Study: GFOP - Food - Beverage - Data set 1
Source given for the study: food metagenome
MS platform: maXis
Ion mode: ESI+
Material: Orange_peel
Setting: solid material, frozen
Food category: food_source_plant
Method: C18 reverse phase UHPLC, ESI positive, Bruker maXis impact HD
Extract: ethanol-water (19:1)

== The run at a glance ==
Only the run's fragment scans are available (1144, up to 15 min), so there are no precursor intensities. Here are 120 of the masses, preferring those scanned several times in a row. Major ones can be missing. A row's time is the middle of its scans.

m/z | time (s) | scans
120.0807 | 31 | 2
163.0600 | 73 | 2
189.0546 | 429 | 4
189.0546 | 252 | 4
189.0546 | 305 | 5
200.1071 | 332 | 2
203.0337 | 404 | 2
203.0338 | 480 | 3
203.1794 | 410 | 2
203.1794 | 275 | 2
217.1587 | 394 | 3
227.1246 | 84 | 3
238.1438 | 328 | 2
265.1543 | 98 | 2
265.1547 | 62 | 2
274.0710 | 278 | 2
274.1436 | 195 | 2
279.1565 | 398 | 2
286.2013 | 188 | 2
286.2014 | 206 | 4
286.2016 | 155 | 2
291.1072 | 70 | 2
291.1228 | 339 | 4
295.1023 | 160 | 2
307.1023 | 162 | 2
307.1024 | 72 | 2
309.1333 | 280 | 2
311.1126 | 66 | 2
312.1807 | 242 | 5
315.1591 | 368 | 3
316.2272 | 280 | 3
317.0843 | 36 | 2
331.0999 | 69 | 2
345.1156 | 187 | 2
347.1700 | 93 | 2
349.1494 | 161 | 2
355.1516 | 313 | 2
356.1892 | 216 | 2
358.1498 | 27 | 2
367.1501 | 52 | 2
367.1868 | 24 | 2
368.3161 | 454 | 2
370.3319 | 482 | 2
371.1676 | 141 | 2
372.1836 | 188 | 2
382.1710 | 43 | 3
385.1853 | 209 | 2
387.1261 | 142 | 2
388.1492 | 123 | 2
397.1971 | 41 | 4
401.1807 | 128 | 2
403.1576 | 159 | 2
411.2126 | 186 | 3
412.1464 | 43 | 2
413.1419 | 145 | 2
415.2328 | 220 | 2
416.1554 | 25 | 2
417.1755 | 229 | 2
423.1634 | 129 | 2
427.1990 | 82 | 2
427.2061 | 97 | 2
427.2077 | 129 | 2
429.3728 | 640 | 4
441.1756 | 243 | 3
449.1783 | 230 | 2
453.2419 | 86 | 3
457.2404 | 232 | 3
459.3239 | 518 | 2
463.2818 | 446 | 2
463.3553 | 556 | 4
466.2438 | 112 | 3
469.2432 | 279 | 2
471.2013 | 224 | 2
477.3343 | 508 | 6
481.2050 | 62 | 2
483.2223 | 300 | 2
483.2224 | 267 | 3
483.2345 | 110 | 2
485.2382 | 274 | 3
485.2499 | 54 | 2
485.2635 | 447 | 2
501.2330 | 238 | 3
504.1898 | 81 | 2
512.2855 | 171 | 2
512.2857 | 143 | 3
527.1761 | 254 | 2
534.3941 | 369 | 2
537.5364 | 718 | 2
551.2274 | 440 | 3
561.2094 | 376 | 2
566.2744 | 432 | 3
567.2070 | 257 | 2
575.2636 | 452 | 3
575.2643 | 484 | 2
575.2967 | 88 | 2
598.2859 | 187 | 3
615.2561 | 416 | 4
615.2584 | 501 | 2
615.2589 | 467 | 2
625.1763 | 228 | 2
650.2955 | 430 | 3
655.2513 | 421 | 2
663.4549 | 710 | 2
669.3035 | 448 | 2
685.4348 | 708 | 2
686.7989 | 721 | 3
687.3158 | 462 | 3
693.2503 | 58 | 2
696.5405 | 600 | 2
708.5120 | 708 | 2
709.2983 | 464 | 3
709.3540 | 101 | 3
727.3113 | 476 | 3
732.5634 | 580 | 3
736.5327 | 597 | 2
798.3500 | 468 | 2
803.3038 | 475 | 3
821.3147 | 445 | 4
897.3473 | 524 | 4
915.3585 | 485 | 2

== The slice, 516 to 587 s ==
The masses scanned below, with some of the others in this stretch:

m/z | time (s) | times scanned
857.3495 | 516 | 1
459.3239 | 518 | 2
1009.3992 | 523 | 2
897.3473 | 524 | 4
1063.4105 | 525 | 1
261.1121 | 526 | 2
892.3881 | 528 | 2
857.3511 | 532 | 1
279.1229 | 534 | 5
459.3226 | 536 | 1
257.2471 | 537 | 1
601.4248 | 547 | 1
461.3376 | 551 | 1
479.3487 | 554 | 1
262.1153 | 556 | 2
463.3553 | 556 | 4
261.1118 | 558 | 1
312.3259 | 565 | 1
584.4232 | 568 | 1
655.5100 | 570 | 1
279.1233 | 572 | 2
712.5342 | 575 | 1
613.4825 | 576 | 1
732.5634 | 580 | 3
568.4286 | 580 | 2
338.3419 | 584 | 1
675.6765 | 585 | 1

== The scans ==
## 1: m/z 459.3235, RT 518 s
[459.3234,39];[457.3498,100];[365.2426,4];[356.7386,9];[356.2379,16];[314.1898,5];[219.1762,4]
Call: Composition C30H44NaO2+; not identified further. This ion alone may not settle the call. Much of the strong signal is not assigned to this ion.

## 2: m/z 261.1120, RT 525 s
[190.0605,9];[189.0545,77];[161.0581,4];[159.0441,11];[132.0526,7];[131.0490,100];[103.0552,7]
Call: Composition C15H17O4+; not identified further.
Annotated peaks: 189.0545 = C11H9O3+ loss of C4H8O | 159.0441 = C10H7O2+ loss of C5H10O2 | 131.0490 = C9H7O+ loss of C6H10O3

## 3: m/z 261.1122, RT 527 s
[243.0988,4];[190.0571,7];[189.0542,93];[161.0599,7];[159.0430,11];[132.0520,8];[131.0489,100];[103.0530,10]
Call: Composition C15H17O4+; not identified further. This ion alone may not settle the call.
Annotated peaks: 189.0542 = C11H9O3+ loss of C4H8O | 161.0599 = C10H9O2+ loss of C5H8O2 | 159.0430 = C10H7O2+ loss of C5H10O2 | 131.0489 = C9H7O+ loss of C6H10O3

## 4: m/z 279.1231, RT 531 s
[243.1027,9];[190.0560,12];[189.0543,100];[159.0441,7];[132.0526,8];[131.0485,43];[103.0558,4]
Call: Putatively Meranzin (C15H18O5, [M+H]+): COc1ccc2ccc(=O)oc2c1CC(O)C(C)(C)O No standard was run, so an isomer is possible.
Annotated peaks: 189.0543 = C11H9O3+ loss of C4H10O2 | 159.0441 = C10H7O2+ loss of C5H12O3 | 131.0485 = C9H7O+ loss of C6H12O4

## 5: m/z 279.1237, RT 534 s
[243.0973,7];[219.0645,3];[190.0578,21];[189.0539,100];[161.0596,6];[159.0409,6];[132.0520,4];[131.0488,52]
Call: Meranzin, C15H18O5, [M+H]+, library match (level 2). SMILES COc1ccc2ccc(=O)oc2c1CC(O)C(C)(C)O.
Annotated peaks: 189.0539 = C11H9O3+ loss of C4H10O2 | 161.0596 = C10H9O2+ loss of C5H10O3 | 131.0488 = C9H7O+ loss of C6H12O4

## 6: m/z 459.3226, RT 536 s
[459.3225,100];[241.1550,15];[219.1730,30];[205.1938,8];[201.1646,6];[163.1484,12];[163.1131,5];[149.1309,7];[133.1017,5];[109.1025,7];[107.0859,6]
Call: Small ions: 163.1484 C12H19+, 107.0859 C8H11+. Formula: undetermined. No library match.

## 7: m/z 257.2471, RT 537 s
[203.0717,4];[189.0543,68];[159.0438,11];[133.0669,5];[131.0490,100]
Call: Tentative composition C16H33O2+.

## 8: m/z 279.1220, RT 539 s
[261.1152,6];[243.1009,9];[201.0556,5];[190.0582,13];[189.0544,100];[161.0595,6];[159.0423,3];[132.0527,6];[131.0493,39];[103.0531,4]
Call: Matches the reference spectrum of Meranzin. Formula C15H18O5, ion [M+H]+, structure COc1ccc2ccc(=O)oc2c1CC(O)C(C)(C)O.
Annotated peaks: 243.1009 = C15H15O3+ loss of 2 H2O | 189.0544 = C11H9O3+ loss of C4H10O2 | 161.0595 = C10H9O2+ loss of C5H10O3 | 131.0493 = C9H7O+ loss of C6H12O4

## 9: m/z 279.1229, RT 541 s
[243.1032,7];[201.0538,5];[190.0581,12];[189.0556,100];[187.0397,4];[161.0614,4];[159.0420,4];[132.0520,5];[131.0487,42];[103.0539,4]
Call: Tentative composition C15H19O5+. This spectrum alone may not be enough to confirm it.

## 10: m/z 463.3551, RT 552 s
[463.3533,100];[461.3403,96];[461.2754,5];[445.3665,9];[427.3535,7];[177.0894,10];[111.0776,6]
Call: Tentative formulas, best first: C25H52O5P+ 0.09. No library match.

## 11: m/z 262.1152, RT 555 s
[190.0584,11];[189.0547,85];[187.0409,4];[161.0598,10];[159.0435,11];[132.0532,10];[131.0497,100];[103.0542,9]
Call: [M+H]+ of C15H16O4; a weak lead is Isomeranzin, COc1ccc2ccc(=O)oc2c1CC(=O)C(C)C or something close to it. Class: Coumarins and derivatives. The selected precursor is its M+1 isotope peak.

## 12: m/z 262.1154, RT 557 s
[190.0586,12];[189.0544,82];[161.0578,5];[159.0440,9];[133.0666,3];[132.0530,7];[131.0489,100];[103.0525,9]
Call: [M+H]+ of C15H16O4; a weak lead is Isomeranzin, COc1ccc2ccc(=O)oc2c1CC(=O)C(C)C or something close to it. The selected precursor is its M+1 isotope peak.

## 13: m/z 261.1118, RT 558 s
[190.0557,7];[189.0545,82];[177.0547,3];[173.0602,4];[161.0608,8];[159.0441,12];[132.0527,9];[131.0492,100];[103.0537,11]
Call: Likely formula C15H16O4 ([M+H]+, ion C15H17O4+).
Ranked candidates: 0.13 Meranzin, COc1ccc2ccc(=O)oc2c1CC(O)C(C)(C)O as [M+H-H2O]+ | 0.09 Isomeranzin, COc1ccc2ccc(=O)oc2c1CC(=O)C(C)C as [M+H]+ | 0.08 Meranzin, COc1ccc2ccc(=O)oc2c1CC1OC1(C)C as [M+H]+ | 0.70 none of these
Annotated peaks: 189.0545 = C11H9O3+ loss of C4H8O | 159.0441 = C10H7O2+ loss of C5H10O2 | 131.0492 = C9H7O+ loss of C6H10O3 | 103.0537 = C8H7+ loss of C7H10O4

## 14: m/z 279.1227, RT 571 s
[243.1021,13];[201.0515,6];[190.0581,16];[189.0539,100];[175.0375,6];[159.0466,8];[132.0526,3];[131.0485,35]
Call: Likely Meranzin, COc1ccc2ccc(=O)oc2c1CC(O)C(C)(C)O or a close isomer (C15H18O5, [M+H]+).
Ranked candidates for C15H18O5 [M+H]+: 0.43 Meranzin, COc1ccc2ccc(=O)oc2c1CC(O)C(C)(C)O | 0.57 none of these
Annotated peaks: 243.1021 = C15H15O3+ loss of 2 H2O | 189.0539 = C11H9O3+ loss of C4H10O2 | 131.0485 = C9H7O+ loss of C6H12O4

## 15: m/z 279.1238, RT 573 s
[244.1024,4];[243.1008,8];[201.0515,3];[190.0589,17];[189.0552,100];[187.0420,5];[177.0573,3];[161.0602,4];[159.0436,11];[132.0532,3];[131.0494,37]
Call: Putatively Meranzin (C15H18O5, [M+H]+): COc1ccc2ccc(=O)oc2c1CC(O)C(C)(C)O.
Annotated peaks: 243.1008 = C15H15O3+ loss of 2 H2O | 189.0552 = C11H9O3+ loss of C4H10O2 | 161.0602 = C10H9O2+ loss of C5H10O3 | 159.0436 = C10H7O2+ loss of C5H12O3 | 131.0494 = C9H7O+ loss of C6H12O4

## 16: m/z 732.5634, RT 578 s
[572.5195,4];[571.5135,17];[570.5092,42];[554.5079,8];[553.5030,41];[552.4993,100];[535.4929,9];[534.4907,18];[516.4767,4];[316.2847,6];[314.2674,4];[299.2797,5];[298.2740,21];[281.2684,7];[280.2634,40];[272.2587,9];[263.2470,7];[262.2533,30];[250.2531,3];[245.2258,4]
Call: Likely formula C40H77NO10 ([M+H]+, ion C40H78NO10+).
Annotated peaks: 570.5092 = C34H68NO5+ loss of C6H10O5 | 552.4993 = C34H66NO4+ loss of C6H12O6 | 316.2847 = C18H38NO3+ | 298.2740 = C18H36NO2+ | 280.2634 = C18H34NO+ | 272.2587 = C16H34NO2+ | 262.2533 = C18H32N+ | 245.2258 = C18H29+

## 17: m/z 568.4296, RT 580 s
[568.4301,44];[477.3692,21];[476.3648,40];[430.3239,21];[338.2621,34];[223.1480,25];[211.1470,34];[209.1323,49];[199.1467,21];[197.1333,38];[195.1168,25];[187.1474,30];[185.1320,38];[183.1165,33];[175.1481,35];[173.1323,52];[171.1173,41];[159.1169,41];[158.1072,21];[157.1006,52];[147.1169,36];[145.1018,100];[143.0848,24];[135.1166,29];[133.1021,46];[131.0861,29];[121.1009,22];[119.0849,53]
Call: Small ions: 173.1323 C13H17+, 159.1169 C12H15+, 157.1006 C12H13+, 147.1169 C11H15+, 135.1166 C10H15+, 121.1009 C9H13+. Formula: undetermined. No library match.

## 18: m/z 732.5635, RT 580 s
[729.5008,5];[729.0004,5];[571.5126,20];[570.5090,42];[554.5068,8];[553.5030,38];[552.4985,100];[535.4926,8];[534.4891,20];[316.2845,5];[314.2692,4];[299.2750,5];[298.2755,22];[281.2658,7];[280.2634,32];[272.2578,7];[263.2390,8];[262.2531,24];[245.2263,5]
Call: Likely formula C40H77NO10 ([M+H]+, ion C40H78NO10+). Class: Sphingolipids.
Annotated peaks: 570.5090 = C34H68NO5+ loss of C6H10O5 | 552.4985 = C34H66NO4+ loss of C6H12O6 | 534.4891 = C34H64NO3+ loss of C6H14O7 | 316.2845 = C18H38NO3+ | 314.2692 = C18H36NO3+ | 280.2634 = C18H34NO+ | 272.2578 = C16H34NO2+ | 262.2531 = C18H32N+ | 245.2263 = C18H29+

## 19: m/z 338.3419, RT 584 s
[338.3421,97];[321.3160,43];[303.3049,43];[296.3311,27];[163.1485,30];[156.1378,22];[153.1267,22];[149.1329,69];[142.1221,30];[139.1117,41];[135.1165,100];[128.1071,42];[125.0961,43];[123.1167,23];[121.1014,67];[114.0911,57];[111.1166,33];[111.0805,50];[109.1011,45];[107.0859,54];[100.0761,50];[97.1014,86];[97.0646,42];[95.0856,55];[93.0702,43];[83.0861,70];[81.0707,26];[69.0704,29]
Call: Composition C22H44NO+; not identified further.
Annotated peaks: 338.3421 = precursor | 321.3160 = C22H41O+ loss of NH3 | 303.3049 = C22H39+ loss of H2O + NH3 | 296.3311 = C20H42N+ loss of C2H2O | 163.1485 = C12H19+ | 156.1378 = C9H18NO+ loss of C13H26 | 153.1267 = C10H17O+ loss of C12H27N | 149.1329 = C11H17+ | 142.1221 = C8H16NO+ loss of C14H28 | 139.1117 = C9H15O+ loss of C13H29N | 135.1165 = C10H15+ | 128.1071 = C7H14NO+ | 125.0961 = C8H13O+ | 123.1167 = C9H15+ | 121.1014 = C9H13+ | 114.0911 = C6H12NO+ | 111.1166 = C8H15+ | 111.0805 = C7H11O+ | 109.1011 = C8H13+ | 107.0859 = C8H11+ | 100.0761 = C5H10NO+ | 97.1014 = C7H13+ | 97.0646 = C6H9O+ | 95.0856 = C7H11+ | 93.0702 = C7H9+ | 83.0861 = C6H11+ | 81.0707 = C6H9+ | 69.0704 = C5H9+

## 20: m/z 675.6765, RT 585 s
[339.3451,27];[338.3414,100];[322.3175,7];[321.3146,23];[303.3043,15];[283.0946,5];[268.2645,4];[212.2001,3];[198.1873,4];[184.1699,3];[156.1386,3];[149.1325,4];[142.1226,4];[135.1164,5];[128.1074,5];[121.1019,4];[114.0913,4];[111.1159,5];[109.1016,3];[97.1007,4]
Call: Composition C44H87N2O2+; not identified further. Class: Fatty Acyls.
Annotated peaks: 338.3414 = C22H44NO+ | 321.3146 = C22H41O+ | 303.3043 = C22H39+ | 135.1164 = C10H15+ | 128.1074 = C7H14NO+ | 114.0913 = C6H12NO+ | 111.1159 = C8H15+

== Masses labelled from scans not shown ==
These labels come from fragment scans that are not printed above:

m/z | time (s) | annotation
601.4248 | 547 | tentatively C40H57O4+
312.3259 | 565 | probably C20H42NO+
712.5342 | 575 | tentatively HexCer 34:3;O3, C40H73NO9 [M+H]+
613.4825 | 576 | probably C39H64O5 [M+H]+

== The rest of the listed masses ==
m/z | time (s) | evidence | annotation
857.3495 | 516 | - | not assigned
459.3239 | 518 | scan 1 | probably C30H44NaO2+ (the spectrum may be mixed)
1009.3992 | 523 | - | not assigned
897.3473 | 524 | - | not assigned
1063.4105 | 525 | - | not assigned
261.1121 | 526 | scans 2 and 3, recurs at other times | C15H17O4+ (perhaps background, or a peak's tail)
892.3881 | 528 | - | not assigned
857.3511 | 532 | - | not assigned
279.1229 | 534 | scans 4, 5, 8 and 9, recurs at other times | putatively Meranzin, C15H18O5 [M+H]+ (perhaps background, or a peak's tail)
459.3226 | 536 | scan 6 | not assigned
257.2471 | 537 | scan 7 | tentatively C16H33O2+
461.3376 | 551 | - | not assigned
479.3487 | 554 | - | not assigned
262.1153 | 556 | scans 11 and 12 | perhaps an isotope peak of C15H17O4+
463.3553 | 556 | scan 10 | not assigned
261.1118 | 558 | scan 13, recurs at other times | probably C15H16O4 [M+H]+ (perhaps background, or a peak's tail)
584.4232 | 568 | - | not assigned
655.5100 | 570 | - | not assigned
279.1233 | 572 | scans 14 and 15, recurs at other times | likely Meranzin or an isomer, C15H18O5 [M+H]+ (perhaps background, or a peak's tail)
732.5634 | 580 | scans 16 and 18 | probably C40H77NO10 [M+H]+
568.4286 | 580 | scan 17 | not assigned
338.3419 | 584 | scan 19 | C22H44NO+
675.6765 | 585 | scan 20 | C44H87N2O2+